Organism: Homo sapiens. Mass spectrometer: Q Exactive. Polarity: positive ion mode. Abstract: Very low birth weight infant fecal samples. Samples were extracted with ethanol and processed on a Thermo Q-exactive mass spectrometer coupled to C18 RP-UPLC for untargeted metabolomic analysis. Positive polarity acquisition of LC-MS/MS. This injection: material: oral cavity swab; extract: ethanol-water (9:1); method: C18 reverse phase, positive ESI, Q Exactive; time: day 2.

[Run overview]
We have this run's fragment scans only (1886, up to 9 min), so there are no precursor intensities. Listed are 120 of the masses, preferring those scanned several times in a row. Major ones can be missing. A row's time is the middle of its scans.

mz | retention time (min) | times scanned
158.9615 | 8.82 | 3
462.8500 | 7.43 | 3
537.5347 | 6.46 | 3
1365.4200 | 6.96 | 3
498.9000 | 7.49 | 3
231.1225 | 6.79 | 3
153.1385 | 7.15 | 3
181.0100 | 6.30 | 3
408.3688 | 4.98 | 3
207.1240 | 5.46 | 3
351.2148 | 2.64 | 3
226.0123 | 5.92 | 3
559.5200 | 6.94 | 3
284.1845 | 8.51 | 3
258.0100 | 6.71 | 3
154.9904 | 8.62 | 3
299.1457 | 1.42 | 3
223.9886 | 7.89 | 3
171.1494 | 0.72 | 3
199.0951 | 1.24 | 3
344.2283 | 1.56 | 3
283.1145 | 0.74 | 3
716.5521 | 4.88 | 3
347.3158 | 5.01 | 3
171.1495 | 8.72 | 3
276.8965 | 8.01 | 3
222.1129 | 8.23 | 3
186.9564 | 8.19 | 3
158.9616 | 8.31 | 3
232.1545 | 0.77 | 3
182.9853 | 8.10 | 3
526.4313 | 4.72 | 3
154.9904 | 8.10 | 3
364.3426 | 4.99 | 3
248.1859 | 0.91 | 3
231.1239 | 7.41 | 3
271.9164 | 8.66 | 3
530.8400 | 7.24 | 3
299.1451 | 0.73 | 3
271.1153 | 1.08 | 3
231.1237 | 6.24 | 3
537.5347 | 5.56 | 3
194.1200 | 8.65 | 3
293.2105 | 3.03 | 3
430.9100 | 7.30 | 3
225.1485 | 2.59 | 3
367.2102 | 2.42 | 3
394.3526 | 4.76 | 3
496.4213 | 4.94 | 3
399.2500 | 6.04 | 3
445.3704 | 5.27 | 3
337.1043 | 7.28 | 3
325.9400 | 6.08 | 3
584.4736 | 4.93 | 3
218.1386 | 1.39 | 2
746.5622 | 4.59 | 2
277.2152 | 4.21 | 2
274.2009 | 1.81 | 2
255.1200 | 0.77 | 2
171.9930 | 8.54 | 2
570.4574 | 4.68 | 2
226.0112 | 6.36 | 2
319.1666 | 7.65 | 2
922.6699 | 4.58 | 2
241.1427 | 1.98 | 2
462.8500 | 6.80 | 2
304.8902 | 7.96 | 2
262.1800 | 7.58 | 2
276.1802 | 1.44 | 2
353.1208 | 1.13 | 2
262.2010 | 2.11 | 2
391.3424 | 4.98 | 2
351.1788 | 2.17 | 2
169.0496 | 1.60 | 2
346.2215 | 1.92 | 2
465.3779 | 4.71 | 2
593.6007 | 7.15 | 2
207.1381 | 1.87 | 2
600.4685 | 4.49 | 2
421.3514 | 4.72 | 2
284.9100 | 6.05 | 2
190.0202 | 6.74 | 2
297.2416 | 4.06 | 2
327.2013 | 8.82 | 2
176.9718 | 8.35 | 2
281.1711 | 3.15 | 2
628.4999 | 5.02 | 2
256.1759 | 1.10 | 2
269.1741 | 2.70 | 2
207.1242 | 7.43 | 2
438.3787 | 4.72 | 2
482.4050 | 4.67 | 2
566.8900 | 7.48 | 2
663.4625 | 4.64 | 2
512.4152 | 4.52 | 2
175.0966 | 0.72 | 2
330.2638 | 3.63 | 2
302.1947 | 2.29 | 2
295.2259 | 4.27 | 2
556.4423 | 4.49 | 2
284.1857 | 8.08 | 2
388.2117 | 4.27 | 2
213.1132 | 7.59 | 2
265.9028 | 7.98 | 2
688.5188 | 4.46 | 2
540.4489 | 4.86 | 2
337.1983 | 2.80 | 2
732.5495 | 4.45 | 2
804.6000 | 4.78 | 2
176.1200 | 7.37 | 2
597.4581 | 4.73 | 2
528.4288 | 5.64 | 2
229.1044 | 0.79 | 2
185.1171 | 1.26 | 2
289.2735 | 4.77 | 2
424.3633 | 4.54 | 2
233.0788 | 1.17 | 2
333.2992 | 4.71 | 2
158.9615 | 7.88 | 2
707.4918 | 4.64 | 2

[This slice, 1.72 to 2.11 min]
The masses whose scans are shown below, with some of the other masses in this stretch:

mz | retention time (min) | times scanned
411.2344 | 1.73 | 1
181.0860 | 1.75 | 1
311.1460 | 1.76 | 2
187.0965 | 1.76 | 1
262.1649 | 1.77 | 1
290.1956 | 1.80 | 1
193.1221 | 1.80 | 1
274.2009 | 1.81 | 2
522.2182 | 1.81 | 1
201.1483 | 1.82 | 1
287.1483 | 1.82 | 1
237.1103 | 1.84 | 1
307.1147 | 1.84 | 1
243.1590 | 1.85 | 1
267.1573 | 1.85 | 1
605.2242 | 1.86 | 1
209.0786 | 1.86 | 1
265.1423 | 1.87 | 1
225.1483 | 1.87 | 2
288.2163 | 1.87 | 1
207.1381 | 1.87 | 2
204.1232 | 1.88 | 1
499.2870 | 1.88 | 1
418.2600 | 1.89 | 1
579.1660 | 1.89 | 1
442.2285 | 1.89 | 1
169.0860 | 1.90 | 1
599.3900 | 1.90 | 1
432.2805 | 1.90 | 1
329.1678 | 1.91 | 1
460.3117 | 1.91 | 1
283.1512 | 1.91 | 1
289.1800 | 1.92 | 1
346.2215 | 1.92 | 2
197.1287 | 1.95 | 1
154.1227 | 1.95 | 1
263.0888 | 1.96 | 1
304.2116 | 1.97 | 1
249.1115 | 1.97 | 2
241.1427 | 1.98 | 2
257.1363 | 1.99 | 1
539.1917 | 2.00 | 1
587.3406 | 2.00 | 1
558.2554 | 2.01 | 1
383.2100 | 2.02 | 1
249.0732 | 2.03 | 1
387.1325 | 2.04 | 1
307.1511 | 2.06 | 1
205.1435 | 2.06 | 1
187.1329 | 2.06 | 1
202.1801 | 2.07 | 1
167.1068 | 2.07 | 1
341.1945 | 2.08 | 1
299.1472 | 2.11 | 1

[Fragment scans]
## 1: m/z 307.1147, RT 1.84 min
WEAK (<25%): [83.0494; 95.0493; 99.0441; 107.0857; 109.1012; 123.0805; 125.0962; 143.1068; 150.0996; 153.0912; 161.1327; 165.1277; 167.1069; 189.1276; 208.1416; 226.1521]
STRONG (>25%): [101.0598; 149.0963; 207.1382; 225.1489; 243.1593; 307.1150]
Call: Likely formula C14H20O6 ([M+Na]+, ion C14H20NaO6+). This ion alone may not settle the call.
Fragment ions:
  307.1150 C14H20NaO6+ (precursor)
  189.1276 C13H17O+
  167.1069 C10H15O2+
  165.1277 C11H17O+
  161.1327 C12H17+
  153.0912 C9H13O2+
  149.0963 C10H13O+
  143.1068 C8H15O2+
  125.0962 C8H13O+
  123.0805 C8H11O+
  109.1012 C8H13+
  107.0857 C8H11+
  101.0598 C5H9O2+
  99.0441 C5H7O2+
  95.0493 C6H7O+
  83.0494 C5H7O+

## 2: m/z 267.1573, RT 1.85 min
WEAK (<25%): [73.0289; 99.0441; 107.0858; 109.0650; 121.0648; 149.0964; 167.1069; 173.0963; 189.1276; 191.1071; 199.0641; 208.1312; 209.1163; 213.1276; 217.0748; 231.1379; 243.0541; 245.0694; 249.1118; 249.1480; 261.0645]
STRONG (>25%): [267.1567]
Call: Losses from the precursor: H2O to 249.1480. Small ions: 107.0858 C8H11+, 73.0289 C3H5O2+. Formula: undetermined. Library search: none.

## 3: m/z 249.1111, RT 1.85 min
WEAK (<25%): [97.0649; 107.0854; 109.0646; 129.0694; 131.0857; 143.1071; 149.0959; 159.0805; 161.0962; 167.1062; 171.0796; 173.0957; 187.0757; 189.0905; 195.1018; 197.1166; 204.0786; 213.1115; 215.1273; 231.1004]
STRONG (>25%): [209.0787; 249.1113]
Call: Ion formula C14H17O4+; adduct and structure open.
Fragment ions:
  249.1113 C14H17O4+ (precursor)
  231.1004 C14H15O3+ (H2O lost)
  204.0786 C12H12O3+•
  195.1018 C11H15O3+ (C3H2O lost)
  189.0905 C12H13O2+ (C2H4O2 lost)
  187.0757 C12H11O2+ (C2H6O2 lost)
  173.0957 C12H13O+ (C2H4O3 lost)
  171.0796 C12H11O+ (C2H6O3 lost)
  167.1062 C10H15O2+ (C4H2O2 lost)
  161.0962 C11H13O+ (C3H4O3 lost)
  159.0805 C11H11O+ (C3H6O3 lost)
  149.0959 C10H13O+
  131.0857 C10H11+
  129.0694 C10H9+
  109.0646 C7H9O+
  107.0854 C8H11+
  97.0649 C6H9O+

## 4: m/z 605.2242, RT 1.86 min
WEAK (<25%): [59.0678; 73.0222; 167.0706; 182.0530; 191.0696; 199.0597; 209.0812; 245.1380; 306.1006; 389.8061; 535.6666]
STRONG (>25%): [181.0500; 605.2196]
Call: Likely formula C28H38O13 ([M+Na]+, ion C28H38NaO13+). This scan alone may not settle the call.
Fragment ions:
  605.2196 C28H38NaO13+ (precursor)
  209.0812 C11H13O4+
  199.0597 C9H11O5+
  191.0696 C11H11O3+
  181.0500 C9H9O4+
  167.0706 C9H11O3+
Candidates for C28H38O13 [M+Na]+, with the chance of each:
  Lyoniresinol 9'-glucoside, COc1cc(C2c3c(cc(OC)c(O)c3OC)CC(CO)C2COC2OC(CO)C(O)C(O)C2O)cc(OC)c1O, p=0.17
  COc1cc(CC2COC(c3cc(OC)c(O)c(OC)c3)C2COC2OC(CO)C(O)C(O)C2O)cc(OC)c1O, p=0.07
  Lyoniresinol 9-glucoside, COc1cc(C2c3c(cc(OC)c(O)c3OC)CC(COC3OC(CO)C(O)C(O)C3O)C2CO)cc(OC)c1O, p=0.03
  not listed, p=0.73

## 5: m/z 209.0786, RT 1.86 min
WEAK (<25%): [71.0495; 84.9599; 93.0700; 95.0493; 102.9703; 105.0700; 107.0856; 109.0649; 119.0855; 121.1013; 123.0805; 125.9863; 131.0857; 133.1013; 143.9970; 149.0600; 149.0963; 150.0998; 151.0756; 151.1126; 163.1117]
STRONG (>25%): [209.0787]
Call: Best ion formula, uncertain: C9H14NaO4+.

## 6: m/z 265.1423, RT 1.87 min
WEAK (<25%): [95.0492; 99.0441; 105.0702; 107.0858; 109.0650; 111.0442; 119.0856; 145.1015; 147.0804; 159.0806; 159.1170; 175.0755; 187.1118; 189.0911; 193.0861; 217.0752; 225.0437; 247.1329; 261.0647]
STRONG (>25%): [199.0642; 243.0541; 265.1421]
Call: Ion formula C15H21O4+; adduct and structure open. This scan alone may not settle the call.

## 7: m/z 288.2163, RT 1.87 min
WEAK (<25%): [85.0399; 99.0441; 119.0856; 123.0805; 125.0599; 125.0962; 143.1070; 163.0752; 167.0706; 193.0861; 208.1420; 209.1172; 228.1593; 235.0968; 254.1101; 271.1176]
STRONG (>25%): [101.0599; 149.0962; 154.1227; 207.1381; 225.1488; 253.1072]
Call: Best ion formula, uncertain: C15H30NO4+.
Fragment ions:
  228.1593 C12H22NO3+ (C3H8O lost)
  225.1488 C13H21O3+
  207.1381 C13H19O2+
  154.1227 C9H16NO+
  149.0962 C10H13O+
  143.1070 C8H15O2+
  125.0962 C8H13O+
  125.0599 C7H9O2+
  123.0805 C8H11O+
  119.0856 C9H11+
  101.0599 C5H9O2+
  99.0441 C5H7O2+

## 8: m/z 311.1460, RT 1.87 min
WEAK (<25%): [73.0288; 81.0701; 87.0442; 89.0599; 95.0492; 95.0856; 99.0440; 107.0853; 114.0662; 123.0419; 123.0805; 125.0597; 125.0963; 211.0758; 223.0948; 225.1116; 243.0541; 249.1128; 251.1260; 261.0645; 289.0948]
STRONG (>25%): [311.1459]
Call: Likely formula C14H24O6 ([M+Na]+, ion C14H24NaO6+). This scan alone may not settle the call.
Fragment ions:
  311.1459 C14H24NaO6+ (precursor)
  251.1260 C12H20NaO4+ (C2H4O2 lost)
  225.1116 C12H17O4+
  223.0948 C10H16NaO4+ (C4H8O2 lost)
  125.0963 C8H13O+
  125.0597 C7H9O2+
  123.0805 C8H11O+
  123.0419 C5H8NaO2+
  107.0853 C8H11+
  99.0440 C5H7O2+
  95.0856 C7H11+
  95.0492 C6H7O+
  89.0599 C4H9O2+
  87.0442 C4H7O2+
  81.0701 C6H9+
  73.0288 C3H5O2+
Candidates for C14H24O6 [M+Na]+, with the chance of each:
  3,10-dihydroxy-4,9-dimethyldodec-6-enedioic acid, CC(CC=CCC(C)C(O)CC(=O)O)C(O)CC(=O)O, p=0.22
  not listed, p=0.78

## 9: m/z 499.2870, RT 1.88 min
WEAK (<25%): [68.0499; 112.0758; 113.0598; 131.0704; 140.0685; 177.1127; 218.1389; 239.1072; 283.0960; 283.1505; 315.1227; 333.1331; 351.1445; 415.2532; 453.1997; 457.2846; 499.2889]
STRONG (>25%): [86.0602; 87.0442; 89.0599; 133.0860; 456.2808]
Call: Losses from the precursor: HNCO to 456.2808. Small ions: 89.0599 C4H9O2+, 87.0442 C4H7O2+, 86.0602 C4H8NO+, 68.0499 C4H6N+. Possible markers: 89.0599 (polyethylene glycol unit). Formula: undetermined. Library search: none.

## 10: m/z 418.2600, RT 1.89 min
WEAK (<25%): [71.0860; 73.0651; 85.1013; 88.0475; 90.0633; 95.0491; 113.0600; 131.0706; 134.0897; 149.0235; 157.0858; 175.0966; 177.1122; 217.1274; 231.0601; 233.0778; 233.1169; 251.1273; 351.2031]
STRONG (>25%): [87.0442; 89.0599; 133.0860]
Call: Small ions: 89.0599 C4H9O2+, 87.0442 C4H7O2+, 85.1013 C6H13+, 71.0860 C5H11+. Possible markers: 89.0599 (polyethylene glycol unit). Tentative formulas, best first: C24H36NO5+ 0.28. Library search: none.

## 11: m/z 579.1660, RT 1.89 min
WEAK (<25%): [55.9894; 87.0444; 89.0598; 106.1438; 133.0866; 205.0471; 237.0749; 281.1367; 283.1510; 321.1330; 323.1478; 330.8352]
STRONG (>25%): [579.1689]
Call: Likely formula C25H32O14 ([M+Na]+, ion C25H32NaO14+). This scan alone may not settle the call.
Fragment ions:
  579.1689 C25H32NaO14+ (precursor)
  283.1510 C13H24NaO5+
  205.0471 C9H10NaO4+
  133.0866 C6H13O3+
  89.0598 C4H9O2+
  87.0444 C4H7O2+

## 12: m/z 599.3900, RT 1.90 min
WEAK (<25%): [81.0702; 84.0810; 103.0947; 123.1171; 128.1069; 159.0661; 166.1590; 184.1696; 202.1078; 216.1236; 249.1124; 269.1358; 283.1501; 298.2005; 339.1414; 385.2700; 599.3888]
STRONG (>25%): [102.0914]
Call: Small ions: 123.1171 C9H15+, 84.0810 C5H10N+, 81.0702 C6H9+. Possible markers: 84.0810 (lysine or pipecolate immonium). Tentative formulas, best first: C31H55N2O9+ 0.09. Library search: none.

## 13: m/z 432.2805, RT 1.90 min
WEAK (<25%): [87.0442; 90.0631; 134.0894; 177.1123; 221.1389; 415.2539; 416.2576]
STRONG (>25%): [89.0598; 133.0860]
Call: Likely Nonaethylene glycol, OCCOCCOCCOCCOCCOCCOCCOCCOCCO (C18H38O10, [M+NH4]+). Likely class: Organooxygen compounds.
Fragment ions:
  415.2539 C18H39O10+ (NH3 lost)
  177.1123 C8H17O4+ (*CCOCCOCCOCCO)
  133.0860 C6H13O3+ (*CCOCCOCCO)
  89.0598 C4H9O2+ (*CCOCCO)
  87.0442 C4H7O2+
Candidates for C18H38O10 [M+NH4]+, with the chance of each:
  Nonaethylene glycol, OCCOCCOCCOCCOCCOCCOCCOCCOCCO, p=0.88
  not listed, p=0.12

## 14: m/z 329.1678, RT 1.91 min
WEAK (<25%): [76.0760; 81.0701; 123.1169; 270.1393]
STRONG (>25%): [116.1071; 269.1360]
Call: Tentative formulas, best first: C19H25N2OS+ 0.58. The first would be C19H24N2OS as [M+H]+. Assuming C19H25N2OS+: assigned ions: 269.1360 C18H21S+, 123.1169 C9H15+, 116.1071 C6H14NO+. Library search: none.

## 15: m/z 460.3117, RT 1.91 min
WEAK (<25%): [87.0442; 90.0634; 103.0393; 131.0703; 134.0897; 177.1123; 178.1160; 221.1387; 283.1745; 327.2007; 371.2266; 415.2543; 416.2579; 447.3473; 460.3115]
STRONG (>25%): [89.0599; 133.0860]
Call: [M+NH4]+ of C20H42O10; best candidate, uncertain: PEG-10EO, CCOCCOCCOCCOCCOCCOCCOCCOCCOCCO. Likely class: Organooxygen compounds.
Fragment ions:
  460.3115 C20H46NO10+ (precursor)
  415.2543 C18H39O10+ (C2H7N lost)
  221.1387 C10H21O5+
  177.1123 C8H17O4+
  133.0860 C6H13O3+
  103.0393 C4H7O3+
  89.0599 C4H9O2+
  87.0442 C4H7O2+
Candidates for C20H42O10 [M+NH4]+, with the chance of each:
  PEG-10EO, CCOCCOCCOCCOCCOCCOCCOCCOCCOCCO, p=0.55
  not listed, p=0.45

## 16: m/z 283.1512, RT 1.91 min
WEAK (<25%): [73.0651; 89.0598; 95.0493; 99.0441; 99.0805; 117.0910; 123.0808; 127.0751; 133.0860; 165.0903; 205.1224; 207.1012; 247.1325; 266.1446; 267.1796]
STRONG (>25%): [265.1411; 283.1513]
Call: Likely formula C13H24O5 ([M+Na]+, ion C13H24NaO5+).
Fragment ions:
  283.1513 C13H24NaO5+ (precursor)
  265.1411 C13H22NaO4+ (H2O lost)
  133.0860 C6H13O3+
  117.0910 C6H13O2+
  99.0441 C5H7O2+
  89.0598 C4H9O2+
  73.0651 C4H9O+

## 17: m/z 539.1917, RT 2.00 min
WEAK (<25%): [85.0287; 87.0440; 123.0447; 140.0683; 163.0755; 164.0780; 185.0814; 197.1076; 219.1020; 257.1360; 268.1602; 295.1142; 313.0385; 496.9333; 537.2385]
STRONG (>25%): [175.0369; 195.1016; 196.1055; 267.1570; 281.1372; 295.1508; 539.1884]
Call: Best ion formula, uncertain: C27H32NaO10+. This ion alone may not settle the call.
Fragment ions:
  539.1884 C27H32NaO10+ (precursor)
  295.1508 C14H24NaO5+
  295.1142 C13H20NaO6+
  267.1570 C13H24NaO4+
  257.1360 C11H22NaO5+
  219.1020 C13H15O3+
  195.1016 C11H15O3+
  185.0814 C9H13O4+
  175.0369 C8H8NaO3+
  163.0755 C10H11O2+
  123.0447 C7H7O2+
  87.0440 C4H7O2+
  85.0287 C4H5O2+

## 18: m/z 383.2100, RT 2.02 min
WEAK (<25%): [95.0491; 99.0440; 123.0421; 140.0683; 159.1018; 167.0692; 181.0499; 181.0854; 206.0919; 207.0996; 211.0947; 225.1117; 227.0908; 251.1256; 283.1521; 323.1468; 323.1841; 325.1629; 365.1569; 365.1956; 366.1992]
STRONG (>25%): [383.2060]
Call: Formula: undetermined. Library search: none.

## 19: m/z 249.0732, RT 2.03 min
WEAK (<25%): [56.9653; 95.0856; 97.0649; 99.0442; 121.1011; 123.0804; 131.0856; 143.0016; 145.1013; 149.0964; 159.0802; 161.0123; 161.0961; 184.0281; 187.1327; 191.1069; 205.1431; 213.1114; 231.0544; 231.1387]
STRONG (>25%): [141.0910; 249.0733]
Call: Likely formula C11H14O5 ([M+Na]+, ion C11H14NaO5+). This scan alone may not settle the call.
Fragment ions:
  249.0733 C11H14NaO5+ (precursor)
  141.0910 C8H13O2+
  131.0856 C10H11+
  123.0804 C8H11O+
  121.1011 C9H13+
  99.0442 C5H7O2+
  97.0649 C6H9O+
  95.0856 C7H11+

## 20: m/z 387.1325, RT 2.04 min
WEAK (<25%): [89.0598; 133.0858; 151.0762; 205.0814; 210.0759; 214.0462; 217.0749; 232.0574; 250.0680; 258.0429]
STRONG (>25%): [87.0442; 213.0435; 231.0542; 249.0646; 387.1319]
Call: Small ions: 89.0598 C4H9O2+, 87.0442 C4H7O2+. Tentative formulas, best first: C15H23N4O6S+ 0.40; C18H19N4O6+ 0.09. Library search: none.

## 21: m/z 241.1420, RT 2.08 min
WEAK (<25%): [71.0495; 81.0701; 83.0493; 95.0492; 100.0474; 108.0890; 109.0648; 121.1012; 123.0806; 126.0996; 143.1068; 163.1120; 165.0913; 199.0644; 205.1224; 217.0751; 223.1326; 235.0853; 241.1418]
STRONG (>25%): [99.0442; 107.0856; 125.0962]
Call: Likely formula C13H20O4 ([M+H]+, ion C13H21O4+).
Fragment ions:
  241.1418 C13H21O4+ (precursor)
  143.1068 C8H15O2+ (C5H6O2 lost)
  125.0962 C8H13O+
  107.0856 C8H11+
  99.0442 C5H7O2+
  71.0495 C4H7O+
Candidates for C13H20O4 [M+H]+, with the chance of each:
  6,6-dimethylundecane-2,5,7,10-tetrone, CC(=O)CCC(=O)C(C)(C)C(=O)CCC(C)=O (in silico), p=0.13
  tridecane-2,5,9,12-tetrone, CC(=O)CCC(=O)CCCC(=O)CCC(C)=O, p=0.08
  CC12CCC3(OO1)C(C)(C)CCC(=O)C3(C)O2, p=0.03
  not listed, p=0.76

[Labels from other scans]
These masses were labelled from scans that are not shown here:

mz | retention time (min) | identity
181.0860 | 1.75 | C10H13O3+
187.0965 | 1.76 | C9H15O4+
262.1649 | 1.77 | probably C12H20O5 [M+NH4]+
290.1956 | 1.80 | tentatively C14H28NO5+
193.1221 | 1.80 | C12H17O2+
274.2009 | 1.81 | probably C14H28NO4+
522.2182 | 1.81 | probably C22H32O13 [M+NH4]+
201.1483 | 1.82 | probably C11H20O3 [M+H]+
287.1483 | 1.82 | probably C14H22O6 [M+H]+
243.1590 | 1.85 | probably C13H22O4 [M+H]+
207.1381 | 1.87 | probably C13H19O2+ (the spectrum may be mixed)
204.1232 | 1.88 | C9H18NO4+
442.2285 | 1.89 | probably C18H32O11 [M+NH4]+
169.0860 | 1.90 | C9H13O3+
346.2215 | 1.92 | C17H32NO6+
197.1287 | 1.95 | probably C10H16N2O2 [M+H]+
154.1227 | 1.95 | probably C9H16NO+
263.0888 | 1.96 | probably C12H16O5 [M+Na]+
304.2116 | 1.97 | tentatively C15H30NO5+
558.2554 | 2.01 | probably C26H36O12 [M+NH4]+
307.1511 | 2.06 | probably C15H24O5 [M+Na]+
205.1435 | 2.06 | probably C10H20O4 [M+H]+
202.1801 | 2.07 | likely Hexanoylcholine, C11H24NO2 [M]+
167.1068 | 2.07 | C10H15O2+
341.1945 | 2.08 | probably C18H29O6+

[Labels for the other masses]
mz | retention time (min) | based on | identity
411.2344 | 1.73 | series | probably a PEG-type polymer or detergent, in a series 44.026 Da apart in neutral mass
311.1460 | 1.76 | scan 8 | probably C14H24O6 [M+Na]+
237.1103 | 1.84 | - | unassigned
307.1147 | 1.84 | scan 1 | probably C14H20O6 [M+Na]+
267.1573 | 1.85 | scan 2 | unassigned
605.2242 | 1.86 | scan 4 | probably C28H38O13 [M+Na]+
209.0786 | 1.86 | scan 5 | tentatively C9H14NaO4+
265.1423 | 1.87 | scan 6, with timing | probably C15H21O4+, though it may just be [M+Na]+ of the molecule that gives 243.1590 (C13H22O4)
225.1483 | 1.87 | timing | probably [M+H-H2O]+ of the molecule that gives 243.1590 (C13H22O4)
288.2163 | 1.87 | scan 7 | tentatively C15H30NO4+
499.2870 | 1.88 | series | probably a PEG-type polymer or detergent, in a series 44.026 Da apart in neutral mass
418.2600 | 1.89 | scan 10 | unassigned
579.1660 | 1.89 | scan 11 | probably C25H32O14 [M+Na]+
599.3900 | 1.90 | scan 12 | unassigned
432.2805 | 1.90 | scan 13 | likely Nonaethylene glycol, C18H38O10 [M+NH4]+, usually a lab contaminant
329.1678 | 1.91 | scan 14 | unassigned
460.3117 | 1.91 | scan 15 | tentatively PEG-10EO, C20H42O10 [M+NH4]+, usually a lab contaminant
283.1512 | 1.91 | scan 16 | probably C13H24O5 [M+Na]+
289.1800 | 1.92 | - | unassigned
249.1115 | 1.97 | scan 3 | C14H17O4+
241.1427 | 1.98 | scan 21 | probably C13H20O4 [M+H]+
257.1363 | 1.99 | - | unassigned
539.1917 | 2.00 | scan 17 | tentatively C27H32NaO10+
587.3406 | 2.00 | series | probably a PEG-type polymer or detergent, in a series 44.026 Da apart in neutral mass
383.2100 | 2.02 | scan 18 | unassigned
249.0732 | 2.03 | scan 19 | probably C11H14O5 [M+Na]+
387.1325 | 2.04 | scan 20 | unassigned
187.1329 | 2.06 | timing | probably [M+H-H2O]+ of the molecule that gives 205.1435 (C10H20O4)
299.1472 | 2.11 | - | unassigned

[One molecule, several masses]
- At 1.85 min, 2 masses probably come from one molecule, C13H22O4: 243.1590 [M+H]+ and 225.1483 [M+H-H2O]+.
- At 2.06 min, 2 masses probably come from one molecule, C10H20O4: 205.1435 [M+H]+ and 187.1329 [M+H-H2O]+.